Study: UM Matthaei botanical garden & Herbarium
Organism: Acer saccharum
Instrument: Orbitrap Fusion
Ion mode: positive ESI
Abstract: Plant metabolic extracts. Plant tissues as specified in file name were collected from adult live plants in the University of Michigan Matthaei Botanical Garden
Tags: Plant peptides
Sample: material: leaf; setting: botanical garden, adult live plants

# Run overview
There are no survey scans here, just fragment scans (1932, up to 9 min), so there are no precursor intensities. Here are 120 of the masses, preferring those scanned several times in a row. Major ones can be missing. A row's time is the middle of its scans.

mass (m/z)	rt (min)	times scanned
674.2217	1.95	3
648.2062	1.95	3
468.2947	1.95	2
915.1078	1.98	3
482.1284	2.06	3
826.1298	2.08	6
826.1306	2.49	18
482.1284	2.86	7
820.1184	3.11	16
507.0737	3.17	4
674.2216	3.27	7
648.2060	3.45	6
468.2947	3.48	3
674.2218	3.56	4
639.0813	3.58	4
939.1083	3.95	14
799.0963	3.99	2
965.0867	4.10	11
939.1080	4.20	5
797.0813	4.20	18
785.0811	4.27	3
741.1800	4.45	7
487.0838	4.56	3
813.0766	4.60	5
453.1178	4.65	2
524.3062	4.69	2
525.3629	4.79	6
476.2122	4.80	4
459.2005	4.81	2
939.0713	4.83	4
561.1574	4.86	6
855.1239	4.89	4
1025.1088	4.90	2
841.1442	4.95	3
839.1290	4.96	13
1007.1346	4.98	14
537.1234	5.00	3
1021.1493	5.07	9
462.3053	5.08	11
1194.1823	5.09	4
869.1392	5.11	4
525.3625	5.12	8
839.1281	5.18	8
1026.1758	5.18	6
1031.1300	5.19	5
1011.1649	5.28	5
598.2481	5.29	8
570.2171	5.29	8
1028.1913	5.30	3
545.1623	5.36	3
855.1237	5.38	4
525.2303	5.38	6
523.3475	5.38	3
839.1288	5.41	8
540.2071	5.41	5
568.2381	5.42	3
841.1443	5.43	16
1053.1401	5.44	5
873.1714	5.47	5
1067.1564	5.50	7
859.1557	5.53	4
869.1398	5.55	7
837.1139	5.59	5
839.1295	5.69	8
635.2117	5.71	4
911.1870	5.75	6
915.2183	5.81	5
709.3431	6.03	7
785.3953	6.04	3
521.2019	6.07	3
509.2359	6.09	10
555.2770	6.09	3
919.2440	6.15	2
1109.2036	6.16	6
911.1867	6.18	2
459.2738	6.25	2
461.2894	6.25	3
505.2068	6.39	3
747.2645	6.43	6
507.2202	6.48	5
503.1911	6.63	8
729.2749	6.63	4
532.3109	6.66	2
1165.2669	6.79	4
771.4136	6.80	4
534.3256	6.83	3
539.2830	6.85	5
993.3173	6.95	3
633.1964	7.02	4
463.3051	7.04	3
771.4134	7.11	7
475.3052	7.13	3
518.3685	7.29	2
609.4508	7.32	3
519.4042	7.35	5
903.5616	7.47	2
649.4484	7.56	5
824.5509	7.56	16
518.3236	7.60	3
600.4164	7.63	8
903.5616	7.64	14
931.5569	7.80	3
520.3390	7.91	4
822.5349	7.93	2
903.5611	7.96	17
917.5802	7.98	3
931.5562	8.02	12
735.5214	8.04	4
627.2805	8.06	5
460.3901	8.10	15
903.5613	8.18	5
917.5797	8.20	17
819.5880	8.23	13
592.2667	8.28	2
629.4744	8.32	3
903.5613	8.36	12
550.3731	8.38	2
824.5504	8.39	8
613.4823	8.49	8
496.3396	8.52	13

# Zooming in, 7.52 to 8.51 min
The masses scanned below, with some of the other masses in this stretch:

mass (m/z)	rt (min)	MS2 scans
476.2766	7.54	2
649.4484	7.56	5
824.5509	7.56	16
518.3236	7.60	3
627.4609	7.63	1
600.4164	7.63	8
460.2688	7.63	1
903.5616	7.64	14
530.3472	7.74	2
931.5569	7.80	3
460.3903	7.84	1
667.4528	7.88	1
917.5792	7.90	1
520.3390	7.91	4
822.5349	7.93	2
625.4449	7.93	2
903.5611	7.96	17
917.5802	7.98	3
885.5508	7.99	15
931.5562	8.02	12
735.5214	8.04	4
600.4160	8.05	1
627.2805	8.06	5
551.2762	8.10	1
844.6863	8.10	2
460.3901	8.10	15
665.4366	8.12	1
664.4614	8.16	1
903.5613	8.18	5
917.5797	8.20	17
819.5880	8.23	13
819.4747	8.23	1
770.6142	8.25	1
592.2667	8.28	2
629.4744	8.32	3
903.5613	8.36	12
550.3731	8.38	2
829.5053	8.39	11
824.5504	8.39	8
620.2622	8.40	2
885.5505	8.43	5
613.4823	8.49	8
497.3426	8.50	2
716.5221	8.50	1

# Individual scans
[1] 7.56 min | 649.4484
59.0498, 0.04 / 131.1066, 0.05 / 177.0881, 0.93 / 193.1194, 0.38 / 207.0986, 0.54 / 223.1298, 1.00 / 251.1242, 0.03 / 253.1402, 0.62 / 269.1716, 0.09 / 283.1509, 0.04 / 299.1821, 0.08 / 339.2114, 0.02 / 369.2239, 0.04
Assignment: Ion formula probably C32H66NaO11+. Another ion of the same compound would help confirm this. Estimated probability 0.51.
Peak formulas, by exact mass: 299.1821 C14H28NaO5+; 269.1716 C13H26NaO4+; 131.1066 C7H15O2+

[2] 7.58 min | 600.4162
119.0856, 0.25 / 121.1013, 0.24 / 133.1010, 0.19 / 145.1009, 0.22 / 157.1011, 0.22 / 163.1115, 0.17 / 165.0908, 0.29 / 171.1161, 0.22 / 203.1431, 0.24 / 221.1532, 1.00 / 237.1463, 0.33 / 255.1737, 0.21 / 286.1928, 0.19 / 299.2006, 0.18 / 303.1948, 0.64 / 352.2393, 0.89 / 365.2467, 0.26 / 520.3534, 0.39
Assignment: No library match. No formula scored well. Small ions: 171.1161 C13H15+, 157.1011 C12H13+, 145.1009 C11H13+, 133.1010 C10H13+, 121.1013 C9H13+, 119.0856 C9H11+.

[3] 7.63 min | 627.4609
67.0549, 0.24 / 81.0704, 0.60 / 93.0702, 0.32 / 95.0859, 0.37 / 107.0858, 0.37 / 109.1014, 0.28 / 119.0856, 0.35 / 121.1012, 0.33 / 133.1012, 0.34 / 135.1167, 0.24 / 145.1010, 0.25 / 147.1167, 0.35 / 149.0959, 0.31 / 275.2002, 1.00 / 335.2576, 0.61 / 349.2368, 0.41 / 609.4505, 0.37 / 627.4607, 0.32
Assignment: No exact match. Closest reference: DG 36:6 ([M+H]+ 613.4827), shifted by +13.9793 (+O -H2). So [M+H]+ of C39H62O6. Treat the relationship as a lead only.
Peak formulas, by exact mass: 627.4607 precursor; 349.2368 C21H33O4+; 335.2576 C21H35O3+; 275.2002 C18H27O2+; 149.0959 C10H13O+; 147.1167 C11H15+; 145.1010 C11H13+; 135.1167 C10H15+; 133.1012 C10H13+; 121.1012 C9H13+; 119.0856 C9H11+; 109.1014 C8H13+; 107.0858 C8H11+; 95.0859 C7H11+; 93.0702 C7H9+; 81.0704 C6H9+; 67.0549 C5H7+

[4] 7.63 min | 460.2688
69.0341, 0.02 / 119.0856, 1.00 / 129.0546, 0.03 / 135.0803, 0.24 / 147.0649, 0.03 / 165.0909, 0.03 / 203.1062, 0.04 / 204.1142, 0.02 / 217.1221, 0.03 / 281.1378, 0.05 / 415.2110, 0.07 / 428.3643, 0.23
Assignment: Ion formula probably C26H38NO6+. This scan alone may not settle the call. Estimated probability 0.75.
Peak formulas, by exact mass: 415.2110 C24H31O6+; 281.1378 C15H21O5+; 203.1062 C13H15O2+; 135.0803 C9H11O+; 119.0856 C9H11+

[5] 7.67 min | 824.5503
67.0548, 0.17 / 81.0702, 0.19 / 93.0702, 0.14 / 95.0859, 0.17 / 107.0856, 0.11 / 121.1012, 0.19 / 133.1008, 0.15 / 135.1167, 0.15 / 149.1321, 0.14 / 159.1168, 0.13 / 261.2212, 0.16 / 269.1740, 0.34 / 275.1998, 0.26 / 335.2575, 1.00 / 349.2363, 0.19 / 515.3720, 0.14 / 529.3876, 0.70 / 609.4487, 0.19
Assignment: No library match. No formula scored well. Small ions: 159.1168 C12H15+, 149.1321 C11H17+, 135.1167 C10H15+, 133.1008 C10H13+, 121.1012 C9H13+, 107.0856 C8H11+, 95.0859 C7H11+, 93.0702 C7H9+, 81.0702 C6H9+, 67.0548 C5H7+.

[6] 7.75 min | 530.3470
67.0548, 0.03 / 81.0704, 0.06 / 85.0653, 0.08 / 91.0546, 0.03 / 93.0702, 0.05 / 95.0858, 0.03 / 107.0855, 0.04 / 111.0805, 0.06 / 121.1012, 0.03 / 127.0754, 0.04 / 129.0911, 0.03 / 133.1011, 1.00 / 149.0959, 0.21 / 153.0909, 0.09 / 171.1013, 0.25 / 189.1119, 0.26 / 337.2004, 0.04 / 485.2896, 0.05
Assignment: C31H48NO6+; most likely C31H44O6 as [M+NH4]+. No structure assigned. Estimated probability 0.89.
Peak formulas, by exact mass: 485.2896 C29H41O6+; 337.2004 C19H29O5+; 189.1119 C9H17O4+; 171.1013 C9H15O3+; 153.0909 C9H13O2+; 149.0959 C10H13O+; 133.1011 C10H13+; 127.0754 C7H11O2+; 111.0805 C7H11O+; 93.0702 C7H9+; 85.0653 C5H9O+; 81.0704 C6H9+

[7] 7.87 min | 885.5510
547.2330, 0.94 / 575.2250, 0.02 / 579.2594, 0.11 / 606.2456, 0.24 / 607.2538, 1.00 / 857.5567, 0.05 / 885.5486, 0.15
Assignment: Tentatively Pheophytin-b, C=Cc1c(C)c2cc3nc(c4c5[nH]c(cc6nc(cc1[nH]2)C(C=O)=C6CC)c(C)c5C(=O)C4C(=O)OC)C(CCC(=O)OCC=C(C)CCCC(C)CCCC(C)CCCC(C)C)C3C or a related isomer (C55H72N4O6, [M+H]+). Estimated probability 0.67.
Peak formulas, by exact mass: 885.5486 precursor; 857.5567 C54H73N4O5+; 607.2538 C35H35N4O6+; 606.2456 C35H34N4O6+•; 579.2594 C34H35N4O5+; 547.2330 C33H31N4O4+

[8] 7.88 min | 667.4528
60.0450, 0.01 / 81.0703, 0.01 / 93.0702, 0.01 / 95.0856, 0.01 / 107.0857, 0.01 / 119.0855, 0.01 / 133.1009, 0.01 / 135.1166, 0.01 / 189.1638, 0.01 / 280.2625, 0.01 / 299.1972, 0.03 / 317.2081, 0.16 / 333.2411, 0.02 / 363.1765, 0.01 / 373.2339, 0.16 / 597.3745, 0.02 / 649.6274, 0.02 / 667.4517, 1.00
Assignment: Ion formula probably C39H64NaO7+. Estimated probability 0.71.
Peak formulas, by exact mass: 667.4517 precursor; 597.3745 C34H54NaO7+; 373.2339 C21H34NaO4+; 363.1765 C18H28NaO6+; 317.2081 C18H30NaO3+; 299.1972 C18H28NaO2+; 135.1166 C10H15+; 133.1009 C10H13+; 119.0855 C9H11+; 107.0857 C8H11+; 95.0856 C7H11+; 93.0702 C7H9+; 81.0703 C6H9+

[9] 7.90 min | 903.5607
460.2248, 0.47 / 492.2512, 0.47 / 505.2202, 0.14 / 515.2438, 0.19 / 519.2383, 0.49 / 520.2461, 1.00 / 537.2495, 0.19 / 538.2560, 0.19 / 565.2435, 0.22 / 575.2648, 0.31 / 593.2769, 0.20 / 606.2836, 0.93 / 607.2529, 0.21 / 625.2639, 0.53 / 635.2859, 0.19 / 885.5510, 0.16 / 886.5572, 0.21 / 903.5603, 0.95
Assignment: Tentatively C=Cc1c(C)c2cc3nc(c4c5nc(cc6[nH]c(cc1[nH]2)c(C)c6CC)C(C)=C5C(=O)OC4(O)C(=O)OC)C(CCC(=O)OCC=C(C)CCCC(C)CCCC(C)CCCC(C)C)C3C or a related isomer (C55H74N4O7, [M+H]+). This scan alone may not settle the call. Estimated probability 0.56.
Peak formulas, by exact mass: 903.5603 precursor; 886.5572 C55H74N4O6+•; 885.5510 C55H73N4O6+; 635.2859 C37H39N4O6+; 625.2639 C35H37N4O7+; 607.2529 C35H35N4O6+; 606.2836 C38H40NO6+; 593.2769 C35H37N4O5+; 575.2648 C35H35N4O4+; 565.2435 C33H33N4O5+; 537.2495 C32H33N4O4+; 505.2202 C30H33O7+

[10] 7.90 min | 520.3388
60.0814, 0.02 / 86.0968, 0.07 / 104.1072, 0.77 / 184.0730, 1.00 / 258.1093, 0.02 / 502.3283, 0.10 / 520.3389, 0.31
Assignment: [M+H]+ of LPC 18:2, C26H50NO7P (rule-based lipid annotation).
Peak formulas, by exact mass: 520.3389 precursor; 502.3283 C26H49NO6P+; 184.0730 C5H15NO4P+; 104.1072 C5H14NO+; 86.0968 C5H12N+

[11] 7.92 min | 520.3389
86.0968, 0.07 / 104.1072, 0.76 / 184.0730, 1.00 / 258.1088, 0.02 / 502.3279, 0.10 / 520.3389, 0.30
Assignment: [M+H]+ of LPC 18:2, C26H50NO7P (rule-based lipid annotation).
Peak formulas, by exact mass: 520.3389 precursor; 502.3279 C26H49NO6P+; 184.0730 C5H15NO4P+; 104.1072 C5H14NO+; 86.0968 C5H12N+

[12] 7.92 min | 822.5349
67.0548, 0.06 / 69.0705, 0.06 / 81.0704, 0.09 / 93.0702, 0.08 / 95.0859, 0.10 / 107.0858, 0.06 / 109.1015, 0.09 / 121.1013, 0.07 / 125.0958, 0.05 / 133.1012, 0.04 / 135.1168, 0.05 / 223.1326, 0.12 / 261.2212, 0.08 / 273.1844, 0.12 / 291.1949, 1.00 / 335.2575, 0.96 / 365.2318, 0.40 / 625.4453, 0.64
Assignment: C45H76NO12+; most likely C45H72O12 as [M+NH4]+. No structure assigned. Estimated probability 0.75.
Peak formulas, by exact mass: 625.4453 C39H61O6+; 365.2318 C21H33O5+; 335.2575 C21H35O3+; 291.1949 C18H27O3+; 273.1844 C18H25O2+; 261.2212 C18H29O+; 223.1326 C13H19O3+; 135.1168 C10H15+; 133.1012 C10H13+; 125.0958 C8H13O+; 121.1013 C9H13+; 109.1015 C8H13+; 107.0858 C8H11+; 95.0859 C7H11+; 93.0702 C7H9+; 81.0704 C6H9+; 69.0705 C5H9+; 67.0548 C5H7+

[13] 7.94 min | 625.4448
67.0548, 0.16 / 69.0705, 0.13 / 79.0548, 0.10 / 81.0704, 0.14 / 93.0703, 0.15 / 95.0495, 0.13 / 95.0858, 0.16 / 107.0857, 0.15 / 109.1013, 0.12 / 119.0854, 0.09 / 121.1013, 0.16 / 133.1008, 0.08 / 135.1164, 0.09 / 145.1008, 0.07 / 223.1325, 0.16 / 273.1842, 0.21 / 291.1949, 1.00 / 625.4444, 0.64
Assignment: Ion formula probably C39H61O6+. Estimated probability 0.56.
Peak formulas, by exact mass: 625.4444 precursor; 291.1949 C18H27O3+; 273.1842 C18H25O2+; 223.1325 C13H19O3+; 145.1008 C11H13+; 135.1164 C10H15+; 133.1008 C10H13+; 121.1013 C9H13+; 119.0854 C9H11+; 109.1013 C8H13+; 107.0857 C8H11+; 95.0858 C7H11+; 95.0495 C6H7O+; 93.0703 C7H9+; 81.0704 C6H9+; 79.0548 C6H7+; 69.0705 C5H9+; 67.0548 C5H7+

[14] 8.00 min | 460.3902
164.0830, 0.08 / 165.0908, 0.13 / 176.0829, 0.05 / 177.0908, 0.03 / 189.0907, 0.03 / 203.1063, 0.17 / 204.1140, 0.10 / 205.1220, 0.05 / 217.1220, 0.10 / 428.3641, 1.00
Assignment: C28H50N3O2+ fits the precursor's mass; [M+H]+ of C28H49N3O2. Structure not assigned.
Peak formulas, by exact mass: 428.3641 C27H46N3O+; 217.1220 C14H17O2+; 205.1220 C13H17O2+; 204.1140 C11H14N3O+; 203.1063 C13H15O2+; 165.0908 C10H13O2+

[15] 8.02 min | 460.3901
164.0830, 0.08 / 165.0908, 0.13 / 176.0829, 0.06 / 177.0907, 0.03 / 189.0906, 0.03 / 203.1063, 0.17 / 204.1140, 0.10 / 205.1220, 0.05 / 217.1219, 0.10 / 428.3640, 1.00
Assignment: Formula C28H49N3O2 ([M+H]+), rings plus double bonds: 6. No structure assigned.
Peak formulas, by exact mass: 428.3640 C27H46N3O+; 217.1219 C14H17O2+; 205.1220 C13H17O2+; 204.1140 C11H14N3O+; 203.1063 C13H15O2+; 165.0908 C10H13O2+

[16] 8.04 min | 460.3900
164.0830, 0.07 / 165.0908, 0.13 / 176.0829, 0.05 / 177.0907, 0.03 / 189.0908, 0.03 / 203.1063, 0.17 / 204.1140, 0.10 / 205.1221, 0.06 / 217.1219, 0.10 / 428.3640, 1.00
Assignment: Formula only (level 4): C28H49N3O2, [M+H]+.
Peak formulas, by exact mass: 428.3640 C27H46N3O+; 217.1219 C14H17O2+; 205.1221 C13H17O2+; 204.1140 C11H14N3O+; 203.1063 C13H15O2+; 165.0908 C10H13O2+

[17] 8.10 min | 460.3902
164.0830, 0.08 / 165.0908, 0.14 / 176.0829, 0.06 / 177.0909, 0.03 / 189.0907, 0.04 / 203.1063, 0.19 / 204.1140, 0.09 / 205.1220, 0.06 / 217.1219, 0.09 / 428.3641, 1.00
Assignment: Ion C28H50N3O2+; neutral C28H49N3O2, RDBE 6; structure open.
Peak formulas, by exact mass: 428.3641 C27H46N3O+; 217.1219 C14H17O2+; 205.1220 C13H17O2+; 204.1140 C11H14N3O+; 203.1063 C13H15O2+; 165.0908 C10H13O2+

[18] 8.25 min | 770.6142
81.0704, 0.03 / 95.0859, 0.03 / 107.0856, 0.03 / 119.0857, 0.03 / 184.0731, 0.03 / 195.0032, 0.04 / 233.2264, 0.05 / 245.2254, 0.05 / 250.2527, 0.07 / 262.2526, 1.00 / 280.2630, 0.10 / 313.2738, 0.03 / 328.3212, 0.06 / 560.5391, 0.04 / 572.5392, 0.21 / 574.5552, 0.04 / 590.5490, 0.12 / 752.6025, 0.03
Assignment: [M+H]+ of HexCer 38:2;O3, C44H83NO9. Estimated probability 0.94.
Peak formulas, by exact mass: 590.5490 C38H72NO3+; 572.5392 C38H70NO2+; 328.3212 C20H42NO2+; 280.2630 C18H34NO+; 262.2526 C18H32N+; 250.2527 C17H32N+; 245.2254 C18H29+; 233.2264 C17H29+

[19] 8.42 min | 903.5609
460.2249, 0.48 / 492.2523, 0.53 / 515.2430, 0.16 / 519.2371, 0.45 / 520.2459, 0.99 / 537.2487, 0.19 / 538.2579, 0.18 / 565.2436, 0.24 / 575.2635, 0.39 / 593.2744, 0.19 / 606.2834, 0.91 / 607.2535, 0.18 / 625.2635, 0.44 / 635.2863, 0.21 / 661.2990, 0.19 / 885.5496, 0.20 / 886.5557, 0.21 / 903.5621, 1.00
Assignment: Tentatively C=Cc1c(C)c2cc3nc(c4c5nc(cc6[nH]c(cc1[nH]2)c(C)c6CC)C(C)=C5C(=O)OC4(O)C(=O)OC)C(CCC(=O)OCC=C(C)CCCC(C)CCCC(C)CCCC(C)C)C3C or a related isomer (C55H74N4O7, [M+H]+). This scan alone may not settle the call. Estimated probability 0.57.
Peak formulas, by exact mass: 903.5621 precursor; 886.5557 C55H74N4O6+•; 885.5496 C55H73N4O6+; 661.2990 C39H41N4O6+; 635.2863 C37H39N4O6+; 625.2635 C35H37N4O7+; 607.2535 C35H35N4O6+; 606.2834 C38H40NO6+; 593.2744 C35H37N4O5+; 575.2635 C35H35N4O4+; 565.2436 C33H33N4O5+; 538.2579 C34H36NO5+; 537.2487 C32H33N4O4+; 492.2523 C33H34NO3+

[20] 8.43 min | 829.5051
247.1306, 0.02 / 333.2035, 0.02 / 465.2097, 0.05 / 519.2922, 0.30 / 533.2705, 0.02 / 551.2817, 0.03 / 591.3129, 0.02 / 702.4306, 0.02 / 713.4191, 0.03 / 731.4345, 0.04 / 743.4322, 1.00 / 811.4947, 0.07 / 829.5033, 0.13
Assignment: Ion formula probably C42H73N2O14+. Another ion of the same compound would help confirm this. Estimated probability 0.57.
Peak formulas, by exact mass: 829.5033 precursor; 811.4947 C42H71N2O13+; 743.4322 C37H63N2O13+; 519.2922 C24H43N2O10+

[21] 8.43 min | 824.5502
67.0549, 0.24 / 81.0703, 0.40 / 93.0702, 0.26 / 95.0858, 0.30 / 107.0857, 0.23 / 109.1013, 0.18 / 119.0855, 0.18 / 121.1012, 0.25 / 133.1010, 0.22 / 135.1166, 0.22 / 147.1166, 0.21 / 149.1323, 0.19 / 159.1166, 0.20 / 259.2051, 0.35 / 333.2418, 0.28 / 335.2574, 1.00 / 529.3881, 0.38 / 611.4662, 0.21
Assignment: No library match. No formula scored well. Small ions: 159.1166 C12H15+, 149.1323 C11H17+, 147.1166 C11H15+, 135.1166 C10H15+, 133.1010 C10H13+, 121.1012 C9H13+, 119.0855 C9H11+, 109.1013 C8H13+, 107.0857 C8H11+, 95.0858 C7H11+, 93.0702 C7H9+, 81.0703 C6H9+, 67.0549 C5H7+.

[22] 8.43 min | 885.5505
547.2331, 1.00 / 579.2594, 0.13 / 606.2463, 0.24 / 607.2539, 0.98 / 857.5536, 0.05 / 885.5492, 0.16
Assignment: Tentatively Pheophytin-b, C=Cc1c(C)c2cc3nc(c4c5[nH]c(cc6nc(cc1[nH]2)C(C=O)=C6CC)c(C)c5C(=O)C4C(=O)OC)C(CCC(=O)OCC=C(C)CCCC(C)CCCC(C)CCCC(C)C)C3C or a related isomer (C55H72N4O6, [M+H]+). Estimated probability 0.67. Class: Tetrapyrroles and derivatives.
Peak formulas, by exact mass: 885.5492 precursor; 857.5536 C54H73N4O5+; 607.2539 C35H35N4O6+; 606.2463 C35H34N4O6+•; 579.2594 C34H35N4O5+; 547.2331 C33H31N4O4+

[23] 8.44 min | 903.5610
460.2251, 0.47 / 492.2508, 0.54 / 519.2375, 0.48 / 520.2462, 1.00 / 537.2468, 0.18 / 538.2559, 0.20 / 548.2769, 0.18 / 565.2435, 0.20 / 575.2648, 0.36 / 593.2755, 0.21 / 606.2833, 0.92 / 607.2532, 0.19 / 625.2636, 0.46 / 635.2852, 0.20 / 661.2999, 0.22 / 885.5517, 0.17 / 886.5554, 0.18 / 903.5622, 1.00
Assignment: Tentatively C=Cc1c(C)c2cc3nc(c4c5nc(cc6[nH]c(cc1[nH]2)c(C)c6CC)C(C)=C5C(=O)OC4(O)C(=O)OC)C(CCC(=O)OCC=C(C)CCCC(C)CCCC(C)CCCC(C)C)C3C or a related isomer (C55H74N4O7, [M+H]+). This scan alone may not settle the call. Estimated probability 0.57.
Peak formulas, by exact mass: 903.5622 precursor; 885.5517 C55H73N4O6+; 661.2999 C39H41N4O6+; 635.2852 C37H39N4O6+; 625.2636 C35H37N4O7+; 607.2532 C35H35N4O6+; 606.2833 C38H40NO6+; 593.2755 C35H37N4O5+; 575.2648 C35H35N4O4+; 565.2435 C33H33N4O5+; 538.2559 C29H36N3O7+

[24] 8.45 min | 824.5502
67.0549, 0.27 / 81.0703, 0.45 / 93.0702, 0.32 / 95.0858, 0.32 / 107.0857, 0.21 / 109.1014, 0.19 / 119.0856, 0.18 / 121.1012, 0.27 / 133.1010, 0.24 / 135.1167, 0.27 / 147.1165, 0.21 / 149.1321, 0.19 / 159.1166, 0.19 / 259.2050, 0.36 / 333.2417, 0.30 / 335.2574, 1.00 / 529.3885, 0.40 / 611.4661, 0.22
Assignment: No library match. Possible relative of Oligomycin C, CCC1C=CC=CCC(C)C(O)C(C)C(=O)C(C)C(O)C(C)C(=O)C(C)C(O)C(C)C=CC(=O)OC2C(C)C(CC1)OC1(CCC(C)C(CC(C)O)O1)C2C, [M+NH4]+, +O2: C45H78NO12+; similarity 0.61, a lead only. No formula scored well. Small ions: 159.1166 C12H15+, 149.1321 C11H17+, 147.1165 C11H15+, 135.1167 C10H15+, 133.1010 C10H13+, 121.1012 C9H13+, 119.0856 C9H11+, 109.1014 C8H13+, 107.0857 C8H11+, 95.0858 C7H11+, 93.0702 C7H9+, 81.0703 C6H9+, 67.0549 C5H7+.

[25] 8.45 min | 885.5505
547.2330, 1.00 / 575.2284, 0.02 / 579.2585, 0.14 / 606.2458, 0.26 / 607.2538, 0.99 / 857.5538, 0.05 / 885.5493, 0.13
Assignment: Tentatively Pheophytin-b, C=Cc1c(C)c2cc3nc(c4c5[nH]c(cc6nc(cc1[nH]2)C(C=O)=C6CC)c(C)c5C(=O)C4C(=O)OC)C(CCC(=O)OCC=C(C)CCCC(C)CCCC(C)CCCC(C)C)C3C or a related isomer (C55H72N4O6, [M+H]+). Estimated probability 0.67. Class: Tetrapyrroles and derivatives.
Peak formulas, by exact mass: 885.5493 precursor; 857.5538 C54H73N4O5+; 607.2538 C35H35N4O6+; 606.2458 C35H34N4O6+•; 579.2585 C34H35N4O5+; 547.2330 C33H31N4O4+

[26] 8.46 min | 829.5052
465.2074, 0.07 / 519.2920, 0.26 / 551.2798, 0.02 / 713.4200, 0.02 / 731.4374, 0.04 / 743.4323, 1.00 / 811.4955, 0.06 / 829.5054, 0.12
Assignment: Ion formula probably C42H73N2O14+. Another ion of the same compound would help confirm this. Estimated probability 0.58.
Peak formulas, by exact mass: 829.5054 precursor; 811.4955 C42H71N2O13+; 743.4323 C37H63N2O13+; 519.2920 C24H43N2O10+; 465.2074 C19H33N2O11+

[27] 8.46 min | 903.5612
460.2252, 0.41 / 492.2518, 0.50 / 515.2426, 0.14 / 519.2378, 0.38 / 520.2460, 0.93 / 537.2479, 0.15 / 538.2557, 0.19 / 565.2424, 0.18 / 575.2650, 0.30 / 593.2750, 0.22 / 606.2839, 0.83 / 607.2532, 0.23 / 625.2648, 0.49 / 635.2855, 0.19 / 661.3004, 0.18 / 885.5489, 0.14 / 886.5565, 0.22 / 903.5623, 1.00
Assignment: Tentatively C=Cc1c(C)c2cc3nc(c4c5nc(cc6[nH]c(cc1[nH]2)c(C)c6CC)C(C)=C5C(=O)OC4(O)C(=O)OC)C(CCC(=O)OCC=C(C)CCCC(C)CCCC(C)CCCC(C)C)C3C or a related isomer (C55H74N4O7, [M+H]+). This scan alone may not settle the call. Estimated probability 0.57.
Peak formulas, by exact mass: 903.5623 precursor; 886.5565 C55H74N4O6+•; 885.5489 C55H73N4O6+; 661.3004 C39H41N4O6+; 635.2855 C37H39N4O6+; 625.2648 C35H37N4O7+; 607.2532 C35H35N4O6+; 606.2839 C38H40NO6+; 593.2750 C35H37N4O5+; 575.2650 C35H35N4O4+; 565.2424 C33H33N4O5+; 538.2557 C29H36N3O7+; 537.2479 C32H33N4O4+

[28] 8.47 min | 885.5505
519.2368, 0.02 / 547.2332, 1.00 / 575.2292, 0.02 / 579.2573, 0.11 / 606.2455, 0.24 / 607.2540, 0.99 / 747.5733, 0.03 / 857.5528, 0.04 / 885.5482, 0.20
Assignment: Tentatively Pheophytin-b, C=Cc1c(C)c2cc3nc(c4c5[nH]c(cc6nc(cc1[nH]2)C(C=O)=C6CC)c(C)c5C(=O)C4C(=O)OC)C(CCC(=O)OCC=C(C)CCCC(C)CCCC(C)CCCC(C)C)C3C or a related isomer (C55H72N4O6, [M+H]+). Estimated probability 0.67.
Peak formulas, by exact mass: 885.5482 precursor; 607.2540 C35H35N4O6+; 606.2455 C35H34N4O6+•; 579.2573 C34H35N4O5+; 547.2332 C33H31N4O4+

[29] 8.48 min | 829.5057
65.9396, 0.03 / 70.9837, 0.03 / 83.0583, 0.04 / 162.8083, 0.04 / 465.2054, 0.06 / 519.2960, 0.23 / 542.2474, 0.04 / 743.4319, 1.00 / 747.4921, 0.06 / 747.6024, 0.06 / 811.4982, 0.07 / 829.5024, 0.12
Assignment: Ion formula probably C42H73N2O14+. Another ion of the same compound would help confirm this. Estimated probability 0.52.
Peak formulas, by exact mass: 829.5024 precursor; 811.4982 C42H71N2O13+; 743.4319 C37H63N2O13+; 519.2960 C29H43O8+

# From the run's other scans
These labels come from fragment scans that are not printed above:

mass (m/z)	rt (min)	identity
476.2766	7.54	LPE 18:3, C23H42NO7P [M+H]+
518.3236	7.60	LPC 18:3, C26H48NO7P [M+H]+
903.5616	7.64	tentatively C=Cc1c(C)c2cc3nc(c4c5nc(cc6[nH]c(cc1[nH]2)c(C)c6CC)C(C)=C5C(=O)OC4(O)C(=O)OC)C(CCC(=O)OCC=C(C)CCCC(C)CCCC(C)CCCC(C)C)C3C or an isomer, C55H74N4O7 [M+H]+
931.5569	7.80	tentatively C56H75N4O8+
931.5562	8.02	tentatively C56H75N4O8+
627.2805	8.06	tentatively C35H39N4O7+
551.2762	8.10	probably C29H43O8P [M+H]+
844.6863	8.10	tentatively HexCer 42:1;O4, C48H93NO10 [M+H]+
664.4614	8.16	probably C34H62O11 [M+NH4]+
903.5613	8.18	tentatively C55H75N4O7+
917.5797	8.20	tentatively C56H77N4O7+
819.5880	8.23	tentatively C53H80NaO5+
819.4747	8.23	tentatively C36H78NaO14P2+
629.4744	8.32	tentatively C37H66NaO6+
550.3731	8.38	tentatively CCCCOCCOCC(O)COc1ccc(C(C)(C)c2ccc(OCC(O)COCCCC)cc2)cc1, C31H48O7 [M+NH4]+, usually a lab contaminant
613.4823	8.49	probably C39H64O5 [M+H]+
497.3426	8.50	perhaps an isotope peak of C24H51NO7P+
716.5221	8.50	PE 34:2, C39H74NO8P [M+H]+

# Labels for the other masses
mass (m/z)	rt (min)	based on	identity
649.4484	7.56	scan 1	tentatively C32H66NaO11+
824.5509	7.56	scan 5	unlabelled
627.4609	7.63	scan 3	probably C39H62O6 [M+H]+
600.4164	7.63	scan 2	unlabelled
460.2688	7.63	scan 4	tentatively C26H38NO6+
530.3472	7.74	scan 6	probably C31H44O6 [M+NH4]+
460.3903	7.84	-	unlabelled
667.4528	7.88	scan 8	tentatively C39H64NaO7+
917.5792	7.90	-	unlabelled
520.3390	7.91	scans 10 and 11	LPC 18:2, C26H50NO7P [M+H]+
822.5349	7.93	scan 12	probably C45H72O12 [M+NH4]+
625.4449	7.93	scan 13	tentatively C39H61O6+
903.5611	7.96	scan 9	tentatively C=Cc1c(C)c2cc3nc(c4c5nc(cc6[nH]c(cc1[nH]2)c(C)c6CC)C(C)=C5C(=O)OC4(O)C(=O)OC)C(CCC(=O)OCC=C(C)CCCC(C)CCCC(C)CCCC(C)C)C3C or an isomer, C55H74N4O7 [M+H]+
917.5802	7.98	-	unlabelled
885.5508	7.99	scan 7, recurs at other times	tentatively Pheophytin-b or an isomer, C55H72N4O6 [M+H]+ (perhaps background, or a peak's tail)
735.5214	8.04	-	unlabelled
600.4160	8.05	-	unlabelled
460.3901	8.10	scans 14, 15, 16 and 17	probably C28H49N3O2 [M+H]+
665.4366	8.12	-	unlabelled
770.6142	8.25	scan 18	HexCer 38:2;O3, C44H83NO9 [M+H]+
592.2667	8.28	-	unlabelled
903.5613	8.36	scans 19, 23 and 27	tentatively C=Cc1c(C)c2cc3nc(c4c5nc(cc6[nH]c(cc1[nH]2)c(C)c6CC)C(C)=C5C(=O)OC4(O)C(=O)OC)C(CCC(=O)OCC=C(C)CCCC(C)CCCC(C)CCCC(C)C)C3C or an isomer, C55H74N4O7 [M+H]+
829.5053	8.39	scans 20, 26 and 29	tentatively C42H73N2O14+
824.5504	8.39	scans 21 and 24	unlabelled
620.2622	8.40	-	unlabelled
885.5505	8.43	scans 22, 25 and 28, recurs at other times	tentatively Pheophytin-b or an isomer, C55H72N4O6 [M+H]+ (perhaps background, or a peak's tail)